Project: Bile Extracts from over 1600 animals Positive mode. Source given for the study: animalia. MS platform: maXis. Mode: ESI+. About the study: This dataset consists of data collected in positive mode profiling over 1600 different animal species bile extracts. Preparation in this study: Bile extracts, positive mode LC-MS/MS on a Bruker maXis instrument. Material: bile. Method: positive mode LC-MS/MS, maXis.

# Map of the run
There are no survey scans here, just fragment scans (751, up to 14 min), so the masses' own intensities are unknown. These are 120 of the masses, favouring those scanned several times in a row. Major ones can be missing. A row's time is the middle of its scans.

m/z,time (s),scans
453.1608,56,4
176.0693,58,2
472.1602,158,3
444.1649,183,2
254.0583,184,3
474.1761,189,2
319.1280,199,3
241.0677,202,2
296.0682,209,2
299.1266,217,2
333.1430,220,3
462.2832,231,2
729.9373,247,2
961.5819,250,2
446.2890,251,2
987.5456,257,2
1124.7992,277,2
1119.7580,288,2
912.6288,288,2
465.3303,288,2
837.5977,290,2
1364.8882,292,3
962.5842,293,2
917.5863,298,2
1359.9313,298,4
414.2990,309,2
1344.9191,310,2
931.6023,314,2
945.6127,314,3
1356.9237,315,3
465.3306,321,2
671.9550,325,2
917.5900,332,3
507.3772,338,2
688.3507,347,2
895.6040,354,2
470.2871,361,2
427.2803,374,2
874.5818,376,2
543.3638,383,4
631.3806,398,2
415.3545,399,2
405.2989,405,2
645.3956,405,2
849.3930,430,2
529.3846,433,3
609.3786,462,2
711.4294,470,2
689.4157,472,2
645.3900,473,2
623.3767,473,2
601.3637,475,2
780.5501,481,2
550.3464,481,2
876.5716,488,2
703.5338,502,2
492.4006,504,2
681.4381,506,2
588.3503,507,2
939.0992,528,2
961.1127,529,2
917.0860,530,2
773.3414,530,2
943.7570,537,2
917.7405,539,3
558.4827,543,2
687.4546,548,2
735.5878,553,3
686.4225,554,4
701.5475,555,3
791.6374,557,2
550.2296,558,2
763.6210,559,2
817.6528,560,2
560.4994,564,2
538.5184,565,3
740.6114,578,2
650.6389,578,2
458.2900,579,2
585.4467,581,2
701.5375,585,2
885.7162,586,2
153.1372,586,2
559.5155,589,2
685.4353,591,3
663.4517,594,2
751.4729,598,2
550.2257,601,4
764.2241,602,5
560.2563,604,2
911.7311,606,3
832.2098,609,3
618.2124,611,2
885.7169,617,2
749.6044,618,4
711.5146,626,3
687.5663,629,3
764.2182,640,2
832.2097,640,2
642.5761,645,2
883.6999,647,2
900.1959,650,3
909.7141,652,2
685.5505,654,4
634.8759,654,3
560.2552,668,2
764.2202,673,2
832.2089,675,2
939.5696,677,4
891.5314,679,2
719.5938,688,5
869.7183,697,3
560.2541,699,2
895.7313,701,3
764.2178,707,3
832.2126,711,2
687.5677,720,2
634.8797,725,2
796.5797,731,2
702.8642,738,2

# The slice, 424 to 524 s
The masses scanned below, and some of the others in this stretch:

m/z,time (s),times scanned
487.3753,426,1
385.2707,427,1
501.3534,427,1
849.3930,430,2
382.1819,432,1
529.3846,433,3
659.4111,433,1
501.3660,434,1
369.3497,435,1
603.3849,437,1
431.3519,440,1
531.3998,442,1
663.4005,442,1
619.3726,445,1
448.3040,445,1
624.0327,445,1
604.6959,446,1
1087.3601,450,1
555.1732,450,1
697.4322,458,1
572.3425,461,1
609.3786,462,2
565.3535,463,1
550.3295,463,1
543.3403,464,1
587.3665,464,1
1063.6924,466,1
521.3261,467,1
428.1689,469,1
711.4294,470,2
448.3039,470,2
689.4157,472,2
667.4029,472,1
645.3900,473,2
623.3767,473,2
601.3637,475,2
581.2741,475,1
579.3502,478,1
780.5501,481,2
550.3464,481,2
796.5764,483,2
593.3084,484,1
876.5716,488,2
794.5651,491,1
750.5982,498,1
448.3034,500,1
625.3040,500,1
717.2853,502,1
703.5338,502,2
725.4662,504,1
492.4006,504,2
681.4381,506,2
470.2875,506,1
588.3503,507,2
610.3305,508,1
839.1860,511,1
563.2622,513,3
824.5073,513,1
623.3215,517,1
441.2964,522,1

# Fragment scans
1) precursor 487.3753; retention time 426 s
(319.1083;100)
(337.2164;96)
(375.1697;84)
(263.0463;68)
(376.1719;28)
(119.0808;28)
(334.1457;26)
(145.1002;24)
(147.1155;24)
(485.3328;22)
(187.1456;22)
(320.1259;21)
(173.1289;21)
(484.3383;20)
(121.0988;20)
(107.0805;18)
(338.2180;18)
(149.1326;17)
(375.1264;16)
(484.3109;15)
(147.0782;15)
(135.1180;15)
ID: Small ions: 149.1326 C11H17+.

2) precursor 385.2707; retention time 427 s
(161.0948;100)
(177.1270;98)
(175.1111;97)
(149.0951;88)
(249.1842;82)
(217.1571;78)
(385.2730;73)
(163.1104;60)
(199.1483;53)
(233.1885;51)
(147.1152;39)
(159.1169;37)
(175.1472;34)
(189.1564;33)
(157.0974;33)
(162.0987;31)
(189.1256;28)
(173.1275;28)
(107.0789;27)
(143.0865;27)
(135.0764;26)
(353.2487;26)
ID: Best ion formula, uncertain: C25H37O3+. Another ion of the same compound would help confirm this. Estimated probability 0.77.
Fragment ions: 147.1152 = C11H15+; 149.0951 = C10H13O+; 159.1169 = C12H15+; 161.0948 = C11H13O+; 163.1104 = C11H15O+; 175.1111 = C12H15O+; 175.1472 = C13H19+; 177.1270 = C12H17O+; 189.1256 = C13H17O+; 199.1483 = C15H19+; 217.1571 = C15H21O+; 233.1885 = C16H25O+; 249.1842 = C16H25O2+; 353.2487 = C24H33O2+ (CH4O lost); 385.2730 = C25H37O3+ precursor

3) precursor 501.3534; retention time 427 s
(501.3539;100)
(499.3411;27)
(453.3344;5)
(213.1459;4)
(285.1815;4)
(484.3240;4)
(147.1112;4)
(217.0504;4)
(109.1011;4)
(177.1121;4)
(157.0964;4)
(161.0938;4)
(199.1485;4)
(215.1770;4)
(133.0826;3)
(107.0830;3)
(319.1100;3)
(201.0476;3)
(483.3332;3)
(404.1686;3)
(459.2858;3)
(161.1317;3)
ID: Neutral losses: NH3 to 484.3240. Small ions: 161.1317 C12H17+, 147.1112 C6H15N2O2+, 109.1011 C8H13+. Tentative formulas, best first: C27H45N6O3+, score 0.18.

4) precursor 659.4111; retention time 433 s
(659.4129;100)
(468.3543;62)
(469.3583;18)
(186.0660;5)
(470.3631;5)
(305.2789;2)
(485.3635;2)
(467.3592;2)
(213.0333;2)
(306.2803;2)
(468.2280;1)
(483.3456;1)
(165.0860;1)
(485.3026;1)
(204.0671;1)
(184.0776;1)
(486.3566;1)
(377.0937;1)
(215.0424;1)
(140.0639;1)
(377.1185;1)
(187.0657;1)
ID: Best ion formula, uncertain: C36H60NaO9+. Another ion of the same compound would help confirm this. Estimated probability 0.56.
Fragment ions: 305.2789 = C19H38NaO+; 659.4129 = C36H60NaO9+ precursor

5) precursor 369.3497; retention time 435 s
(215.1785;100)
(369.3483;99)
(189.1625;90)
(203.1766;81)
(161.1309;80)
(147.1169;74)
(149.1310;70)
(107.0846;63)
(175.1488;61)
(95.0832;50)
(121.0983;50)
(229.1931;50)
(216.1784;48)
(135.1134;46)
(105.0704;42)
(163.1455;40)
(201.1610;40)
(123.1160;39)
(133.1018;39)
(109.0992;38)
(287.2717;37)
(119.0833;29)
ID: The ion is C27H45+. Estimated probability 0.99. Likely class: Steroids and steroid derivatives.
Fragment ions: 105.0704 = C8H9+; 107.0846 = C8H11+; 109.0992 = C8H13+; 119.0833 = C9H11+; 123.1160 = C9H15+; 133.1018 = C10H13+; 147.1169 = C11H15+; 149.1310 = C11H17+; 161.1309 = C12H17+; 175.1488 = C13H19+; 189.1625 = C14H21+; 201.1610 = C15H21+; 203.1766 = C15H23+; 215.1785 = C16H23+; 229.1931 = C17H25+; 287.2717 = C21H35+ (C6H10 lost); 369.3483 = C27H45+ precursor

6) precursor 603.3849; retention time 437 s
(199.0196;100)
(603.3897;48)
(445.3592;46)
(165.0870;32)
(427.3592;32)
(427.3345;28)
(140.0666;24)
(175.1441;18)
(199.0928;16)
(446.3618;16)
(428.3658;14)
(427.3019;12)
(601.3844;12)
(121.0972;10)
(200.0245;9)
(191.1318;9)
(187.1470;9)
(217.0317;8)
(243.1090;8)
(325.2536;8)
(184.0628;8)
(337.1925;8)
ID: Best ion formula, uncertain: C33H56NaO8+. Estimated probability 0.52.
Fragment ions: 165.0870 = C8H14NaO2+; 187.1470 = C14H19+; 199.0196 = C6H8NaO6+; 199.0928 = C8H16NaO4+; 325.2536 = C23H33O+; 445.3592 = C27H50NaO3+; 603.3897 = C33H56NaO8+ precursor

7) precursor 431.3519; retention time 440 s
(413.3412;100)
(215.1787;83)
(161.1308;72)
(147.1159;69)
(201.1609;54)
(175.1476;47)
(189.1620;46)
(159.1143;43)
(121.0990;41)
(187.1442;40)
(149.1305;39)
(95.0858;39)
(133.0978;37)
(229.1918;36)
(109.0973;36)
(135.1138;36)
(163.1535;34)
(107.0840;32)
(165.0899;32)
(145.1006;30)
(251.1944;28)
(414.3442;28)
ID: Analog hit: 5beta-Cholestane-3alpha,7alpha,26-triol | CC(CO)CCCC(C)C1CCC2C3C(O)CC4CC(O)CCC4(C)C3CCC12C | [M+H-H2O]+ | delta +27.9949 | +CO. That gives C28H47O3+. The scaffold is a hypothesis.
Fragment ions: 95.0858 = C7H11+; 107.0840 = C8H11+; 121.0990 = C9H13+; 145.1006 = C11H13+; 147.1159 = C11H15+; 149.1305 = C11H17+; 161.1308 = C12H17+; 175.1476 = C13H19+; 189.1620 = C14H21+; 201.1609 = C15H21+; 215.1787 = C16H23+; 229.1918 = C17H25+; 413.3412 = C28H45O2+ (H2O lost)

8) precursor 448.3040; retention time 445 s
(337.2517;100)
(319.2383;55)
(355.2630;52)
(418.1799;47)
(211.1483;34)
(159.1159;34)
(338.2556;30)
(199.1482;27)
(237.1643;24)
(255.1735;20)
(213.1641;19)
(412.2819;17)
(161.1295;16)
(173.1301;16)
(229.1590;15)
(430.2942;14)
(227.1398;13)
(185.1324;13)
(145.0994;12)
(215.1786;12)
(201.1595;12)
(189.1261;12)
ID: The ion is C26H42NO5+. Estimated probability 1.00.
Fragment ions: 145.0994 = C11H13+; 159.1159 = C12H15+; 173.1301 = C13H17+; 185.1324 = C14H17+; 189.1261 = C13H17O+; 199.1482 = C15H19+; 211.1483 = C16H19+; 213.1641 = C16H21+; 215.1786 = C16H23+; 227.1398 = C16H19O+; 229.1590 = C16H21O+; 237.1643 = C18H21+; 255.1735 = C18H23O+; 319.2383 = C24H31+; 337.2517 = C24H33O+; 355.2630 = C24H35O2+ (C2H7NO3 lost); 412.2819 = C26H38NO3+ (2 H2O lost); 430.2942 = C26H40NO4+ (H2O lost)

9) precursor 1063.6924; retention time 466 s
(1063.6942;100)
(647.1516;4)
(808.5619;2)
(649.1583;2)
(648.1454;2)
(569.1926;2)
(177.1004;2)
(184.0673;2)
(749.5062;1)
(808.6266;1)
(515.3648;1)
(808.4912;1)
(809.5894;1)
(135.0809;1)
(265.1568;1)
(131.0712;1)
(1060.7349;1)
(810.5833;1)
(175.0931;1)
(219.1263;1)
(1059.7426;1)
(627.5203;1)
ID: Best ion formula, uncertain: C54H99N2O18+. Another ion of the same compound would help confirm this. Estimated probability 0.55.
Fragment ions: 131.0712 = C6H11O3+; 135.0809 = C9H11O+; 177.1004 = C10H13N2O+; 265.1568 = C19H21O+; 627.5203 = C37H71O7+; 808.4912 = C36H74NO18+; 808.6266 = C47H86NO9+; 810.5833 = C42H84NO13+; 1063.6942 = C54H99N2O18+ precursor

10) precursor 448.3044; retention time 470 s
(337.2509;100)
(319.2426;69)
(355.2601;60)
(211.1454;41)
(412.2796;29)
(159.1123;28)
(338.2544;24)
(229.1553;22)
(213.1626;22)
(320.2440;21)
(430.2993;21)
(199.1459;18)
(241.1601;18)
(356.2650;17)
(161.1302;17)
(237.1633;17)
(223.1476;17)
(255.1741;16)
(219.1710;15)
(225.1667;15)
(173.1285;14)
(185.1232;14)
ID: The ion is C26H42NO5+. Estimated probability 1.00. Likely class: Steroids and steroid derivatives.
Fragment ions: 161.1302 = C12H17+; 199.1459 = C15H19+; 211.1454 = C16H19+; 213.1626 = C16H21+; 219.1710 = C15H23O+; 223.1476 = C17H19+; 229.1553 = C16H21O+; 237.1633 = C18H21+; 255.1741 = C18H23O+; 319.2426 = C24H31+; 337.2509 = C24H33O+; 355.2601 = C24H35O2+ (C2H7NO3 lost); 412.2796 = C26H38NO3+ (2 H2O lost)

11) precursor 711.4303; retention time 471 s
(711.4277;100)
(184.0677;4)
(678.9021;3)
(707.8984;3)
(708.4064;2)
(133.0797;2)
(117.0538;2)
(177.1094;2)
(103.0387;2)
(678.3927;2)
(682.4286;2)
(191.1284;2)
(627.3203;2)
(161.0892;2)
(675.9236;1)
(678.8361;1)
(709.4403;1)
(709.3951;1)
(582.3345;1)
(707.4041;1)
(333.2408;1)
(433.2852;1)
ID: Small ions: 117.0538 C5H9O3+, 103.0387 C4H7O3+.

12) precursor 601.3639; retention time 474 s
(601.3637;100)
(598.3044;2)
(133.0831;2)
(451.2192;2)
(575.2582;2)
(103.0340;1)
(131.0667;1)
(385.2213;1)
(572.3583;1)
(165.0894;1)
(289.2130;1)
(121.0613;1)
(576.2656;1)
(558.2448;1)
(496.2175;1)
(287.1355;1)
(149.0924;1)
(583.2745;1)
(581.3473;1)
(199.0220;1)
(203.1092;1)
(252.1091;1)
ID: Best ion formula, uncertain: C33H54NaO8+. This scan alone may not settle the call.

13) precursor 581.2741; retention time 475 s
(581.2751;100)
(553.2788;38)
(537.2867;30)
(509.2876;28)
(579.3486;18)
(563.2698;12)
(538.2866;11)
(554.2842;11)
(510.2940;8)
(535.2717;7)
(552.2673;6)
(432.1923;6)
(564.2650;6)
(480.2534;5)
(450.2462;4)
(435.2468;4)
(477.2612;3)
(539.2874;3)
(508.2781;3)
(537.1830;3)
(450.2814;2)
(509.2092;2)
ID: Ion C34H37N4O5+, likely [M+H]+ of C34H36N4O5; structure open. Estimated probability 0.92. Likely class: Tetrapyrroles and derivatives.
Candidates for C34H36N4O5 [M+H]+, with the chance of each: C=CC1=C(C)c2cc3nc(c4c5[nH]c(cc6[nH]c(cc1n2)C(C)C6CC)c(C)c5C(=O)OC4=O)C(CCC(=O)OC)C3C, p=0.25; C=Cc1c2[nH]c(c1C)C=C1NC(=C3CC(=O)OC(=O)c4c3[nH]c(c4C)C=c3[nH]c(c(C)c3CC)=C2)C(CCC(=O)O)C1C, p=0.11; C=Cc1c2[nH]c(c1C)C=C1NC(=C3c4[nH]c(c(C)c4C(=O)C3C(=O)O)C=c3[nH]c(c(C)c3CC)=C2)C(CCC(=O)O)C1C, p=0.04; other, p=0.60
Fragment ions: 480.2534 = C32H34NO3+; 509.2876 = C32H37N4O2+ (C2O3 lost); 535.2717 = C33H35N4O3+ (CH2O2 lost); 537.2867 = C33H37N4O3+ (CO2 lost); 553.2788 = C33H37N4O4+ (CO lost); 581.2751 = C34H37N4O5+ precursor

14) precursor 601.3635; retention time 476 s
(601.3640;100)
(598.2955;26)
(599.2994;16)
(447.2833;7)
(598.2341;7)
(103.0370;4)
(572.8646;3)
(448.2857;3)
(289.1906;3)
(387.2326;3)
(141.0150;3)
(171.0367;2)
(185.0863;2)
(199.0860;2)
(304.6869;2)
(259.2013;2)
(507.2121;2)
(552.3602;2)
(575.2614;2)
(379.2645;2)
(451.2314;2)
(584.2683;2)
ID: Best ion formula, uncertain: C33H54NaO8+. This scan alone may not settle the call.

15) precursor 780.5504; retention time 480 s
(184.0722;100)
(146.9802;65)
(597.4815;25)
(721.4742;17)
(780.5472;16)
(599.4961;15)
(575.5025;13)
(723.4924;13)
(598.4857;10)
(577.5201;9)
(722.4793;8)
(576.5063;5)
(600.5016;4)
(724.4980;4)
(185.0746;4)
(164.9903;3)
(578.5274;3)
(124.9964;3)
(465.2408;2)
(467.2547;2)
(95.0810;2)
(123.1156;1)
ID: Best ion formula, uncertain: C42H80NNaO8P+. Estimated probability 0.62.
Fragment ions: 146.9802 = C2H5NaO4P+; 577.5201 = C37H69O4+; 721.4742 = C39H71NaO8P+ (C3H9N lost); 723.4924 = C39H73NaO8P+ (C3H7N lost); 780.5472 = C42H80NNaO8P+ precursor

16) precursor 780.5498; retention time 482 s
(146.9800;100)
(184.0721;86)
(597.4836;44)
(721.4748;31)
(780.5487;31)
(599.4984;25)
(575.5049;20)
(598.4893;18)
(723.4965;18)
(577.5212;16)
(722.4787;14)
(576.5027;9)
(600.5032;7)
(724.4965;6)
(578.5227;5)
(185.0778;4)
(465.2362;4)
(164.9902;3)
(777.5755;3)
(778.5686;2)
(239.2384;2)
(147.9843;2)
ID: Tentatively the lipid PC 34:2 (C42H80NO8P, [M+Na]+). Estimated probability 0.60.
Fragment ions: 146.9800 = C2H5NaO4P+; 575.5049 = C37H67O4+; 577.5212 = C37H69O4+; 721.4748 = C39H71NaO8P+ (C3H9N lost); 723.4965 = C39H73NaO8P+ (C3H7N lost); 780.5487 = C42H80NNaO8P+ precursor

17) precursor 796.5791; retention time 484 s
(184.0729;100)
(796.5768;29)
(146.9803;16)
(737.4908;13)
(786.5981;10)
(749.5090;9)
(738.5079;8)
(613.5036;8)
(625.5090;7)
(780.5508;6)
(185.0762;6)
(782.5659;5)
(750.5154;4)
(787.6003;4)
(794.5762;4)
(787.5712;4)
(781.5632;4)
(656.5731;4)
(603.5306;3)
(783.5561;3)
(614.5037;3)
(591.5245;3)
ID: Ion C45H83NO8P+, likely [M+H]+ of C45H82NO8P; structure open. Estimated probability 0.84. Likely class: Glycerophospholipids.
Fragment ions: 184.0729 = C5H15NO4P+; 625.5090 = C34H74O7P+; 738.5079 = C41H73NO8P+ (C4H10 lost); 780.5508 = C44H79NO8P+ (CH4 lost); 782.5659 = C44H81NO8P+ (CH2 lost); 796.5768 = C45H83NO8P+ precursor

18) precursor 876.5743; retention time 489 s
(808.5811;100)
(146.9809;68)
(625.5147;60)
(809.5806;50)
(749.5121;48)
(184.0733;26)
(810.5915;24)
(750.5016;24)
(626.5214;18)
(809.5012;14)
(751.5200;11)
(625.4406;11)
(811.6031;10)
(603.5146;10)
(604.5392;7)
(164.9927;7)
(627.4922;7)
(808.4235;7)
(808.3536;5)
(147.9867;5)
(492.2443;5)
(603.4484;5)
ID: Best ion formula, uncertain: C47H84NNaO10P+. Another ion of the same compound would help confirm this. Estimated probability 0.72.
Fragment ions: 146.9809 = C2H5NaO4P+

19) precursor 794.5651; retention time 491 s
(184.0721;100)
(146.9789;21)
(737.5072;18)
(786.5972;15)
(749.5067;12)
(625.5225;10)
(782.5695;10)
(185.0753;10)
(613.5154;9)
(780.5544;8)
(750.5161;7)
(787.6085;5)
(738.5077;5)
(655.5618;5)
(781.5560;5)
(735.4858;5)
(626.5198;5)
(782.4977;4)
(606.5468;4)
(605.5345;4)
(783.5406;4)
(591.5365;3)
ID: Ion C45H81NO8P+, likely [M+H]+ of C45H80NO8P; structure open. Estimated probability 0.76.
Fragment ions: 184.0721 = C5H15NO4P+; 613.5154 = C40H69O4+; 626.5198 = C37H73NO4P+; 655.5618 = C43H75O4+; 735.4858 = C42H72O8P+ (C3H9N lost); 737.5072 = C42H74O8P+ (C3H7N lost); 749.5067 = C43H74O8P+ (C2H7N lost); 780.5544 = C44H79NO8P+ (CH2 lost)

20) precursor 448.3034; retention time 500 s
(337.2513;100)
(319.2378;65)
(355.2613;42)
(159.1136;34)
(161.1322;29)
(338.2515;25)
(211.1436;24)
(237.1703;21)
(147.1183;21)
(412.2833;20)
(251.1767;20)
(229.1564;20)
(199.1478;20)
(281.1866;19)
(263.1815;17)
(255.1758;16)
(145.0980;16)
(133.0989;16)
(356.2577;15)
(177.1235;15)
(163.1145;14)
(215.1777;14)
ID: The ion is C26H42NO5+. Estimated probability 1.00. Likely class: Steroids and steroid derivatives.
Fragment ions: 161.1322 = C12H17+; 199.1478 = C15H19+; 215.1777 = C16H23+; 229.1564 = C16H21O+; 237.1703 = C11H25O5+; 263.1815 = C13H27O5+; 319.2378 = C24H31+; 337.2513 = C24H33O+; 355.2613 = C24H35O2+ (C2H7NO3 lost); 356.2577 = C23H34NO2+ (C3H8O3 lost); 412.2833 = C26H38NO3+ (2 H2O lost)

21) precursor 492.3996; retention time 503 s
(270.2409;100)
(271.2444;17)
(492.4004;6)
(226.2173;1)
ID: [M+Na]+ of C28H55NO4; a weak lead is 2-[dodecanoyl(2-hydroxyethyl)amino]ethyl dodecanoate, CCCCCCCCCCCC(=O)OCCN(CCO)C(=O)CCCCCCCCCCC or something close to it. Estimated probability 0.54.
Fragment ions: 270.2409 = C16H32NO2+; 492.4004 = C28H55NNaO4+ precursor

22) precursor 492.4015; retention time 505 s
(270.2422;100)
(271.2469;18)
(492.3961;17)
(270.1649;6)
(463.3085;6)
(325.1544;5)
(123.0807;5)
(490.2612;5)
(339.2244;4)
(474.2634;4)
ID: Best ion formula, uncertain: C28H55NNaO4+. This scan alone may not settle the call. Estimated probability 0.73.
Candidates for C28H55NO4 [M+Na]+, with the chance of each: 2-[dodecanoyl(2-hydroxyethyl)amino]ethyl dodecanoate, CCCCCCCCCCCC(=O)OCCN(CCO)C(=O)CCCCCCCCCCC, p=0.34; other, p=0.66
Fragment ions: 123.0807 = C8H11O+; 270.1649 = C12H25NNaO4+; 270.2422 = C16H32NO2+; 492.3961 = C28H55NNaO4+ precursor

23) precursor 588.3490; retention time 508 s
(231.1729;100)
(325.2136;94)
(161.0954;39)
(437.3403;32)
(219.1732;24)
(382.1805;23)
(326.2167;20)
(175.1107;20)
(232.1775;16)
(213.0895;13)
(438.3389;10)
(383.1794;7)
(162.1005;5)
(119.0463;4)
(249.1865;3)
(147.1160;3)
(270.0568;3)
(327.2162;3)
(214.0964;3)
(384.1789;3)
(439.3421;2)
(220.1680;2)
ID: Tentative formulas, best first: C31H51NNaO8+, score 0.13.

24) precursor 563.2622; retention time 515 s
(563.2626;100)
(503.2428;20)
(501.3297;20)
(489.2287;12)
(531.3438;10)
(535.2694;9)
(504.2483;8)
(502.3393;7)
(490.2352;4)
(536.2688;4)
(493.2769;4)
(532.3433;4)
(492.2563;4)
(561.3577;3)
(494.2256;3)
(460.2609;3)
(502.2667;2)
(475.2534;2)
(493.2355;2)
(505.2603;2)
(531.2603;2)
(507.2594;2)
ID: Neutral losses: CO to 535.2694, C2H4O2 to 503.2428.

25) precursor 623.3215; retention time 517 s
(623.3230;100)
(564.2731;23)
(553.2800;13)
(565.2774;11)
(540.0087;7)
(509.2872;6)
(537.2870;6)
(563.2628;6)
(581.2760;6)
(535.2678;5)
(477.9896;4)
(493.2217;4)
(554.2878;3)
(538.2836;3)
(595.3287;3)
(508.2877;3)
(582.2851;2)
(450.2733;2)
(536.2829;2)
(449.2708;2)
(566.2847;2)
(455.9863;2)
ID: Neutral losses: CO to 595.3287, C3H6 to 581.2760.

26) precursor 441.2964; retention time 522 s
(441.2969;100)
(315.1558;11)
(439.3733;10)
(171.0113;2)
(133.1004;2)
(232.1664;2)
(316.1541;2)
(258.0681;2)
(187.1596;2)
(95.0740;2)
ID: Best ion formula, uncertain: C26H42NaO4+.

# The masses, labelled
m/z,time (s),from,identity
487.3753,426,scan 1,no label
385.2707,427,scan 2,tentatively C25H37O3+
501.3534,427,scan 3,no label
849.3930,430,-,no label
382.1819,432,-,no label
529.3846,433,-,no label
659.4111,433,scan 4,tentatively C36H60NaO9+
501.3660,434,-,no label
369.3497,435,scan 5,C27H45+
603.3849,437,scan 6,tentatively C33H56NaO8+
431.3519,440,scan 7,C28H47O3+
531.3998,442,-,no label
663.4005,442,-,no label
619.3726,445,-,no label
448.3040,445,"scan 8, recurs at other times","C26H42NO5+ (perhaps background, or a peak's tail)"
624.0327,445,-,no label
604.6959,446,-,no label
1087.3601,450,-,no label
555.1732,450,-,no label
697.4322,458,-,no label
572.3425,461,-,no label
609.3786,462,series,"probably an ethoxylated polymer, one of a series with steps of C2H4O"
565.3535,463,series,"probably an ethoxylated polymer, one of a series with steps of C2H4O"
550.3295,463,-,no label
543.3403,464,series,"probably an ethoxylated polymer, one of a series with steps of C2H4O"
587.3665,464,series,"probably an ethoxylated polymer, one of a series with steps of C2H4O"
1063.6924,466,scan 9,tentatively C54H99N2O18+
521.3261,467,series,"probably an ethoxylated polymer, one of a series with steps of C2H4O"
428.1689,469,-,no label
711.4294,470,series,"probably an ethoxylated polymer, one of a series with steps of C2H4O"
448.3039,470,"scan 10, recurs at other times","C26H42NO5+ (perhaps background, or a peak's tail)"
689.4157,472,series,"probably an ethoxylated polymer, one of a series with steps of C2H4O"
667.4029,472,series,"probably an ethoxylated polymer, one of a series with steps of C2H4O"
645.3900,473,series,"probably an ethoxylated polymer, one of a series with steps of C2H4O"
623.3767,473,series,"probably an ethoxylated polymer, one of a series with steps of C2H4O"
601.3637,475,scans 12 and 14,"tentatively C33H54NaO8+, in a PEG-type series, so probably a contaminant"
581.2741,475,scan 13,probably C34H36N4O5 [M+H]+
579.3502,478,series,"probably an ethoxylated polymer, one of a series with steps of C2H4O"
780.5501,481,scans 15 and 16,"tentatively PC 34:2, C42H80NO8P [M+Na]+"
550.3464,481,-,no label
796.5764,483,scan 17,probably C45H82NO8P [M+H]+
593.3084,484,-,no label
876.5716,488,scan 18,tentatively C47H84NNaO10P+
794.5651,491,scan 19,probably C45H80NO8P [M+H]+
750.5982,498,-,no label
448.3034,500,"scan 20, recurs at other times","C26H42NO5+ (perhaps background, or a peak's tail)"
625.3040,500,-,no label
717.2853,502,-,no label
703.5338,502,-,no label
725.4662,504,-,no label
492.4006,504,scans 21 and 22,"tentatively 2-[dodecanoyl(2-hydroxyethyl)amino]ethyl dodecanoate or an isomer, C28H55NO4 [M+Na]+, usually a lab contaminant"
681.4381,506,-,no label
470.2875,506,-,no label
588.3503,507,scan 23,no label
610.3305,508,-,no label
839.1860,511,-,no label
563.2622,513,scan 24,no label
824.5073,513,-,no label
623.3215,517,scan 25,no label
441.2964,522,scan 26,tentatively C26H42NaO4+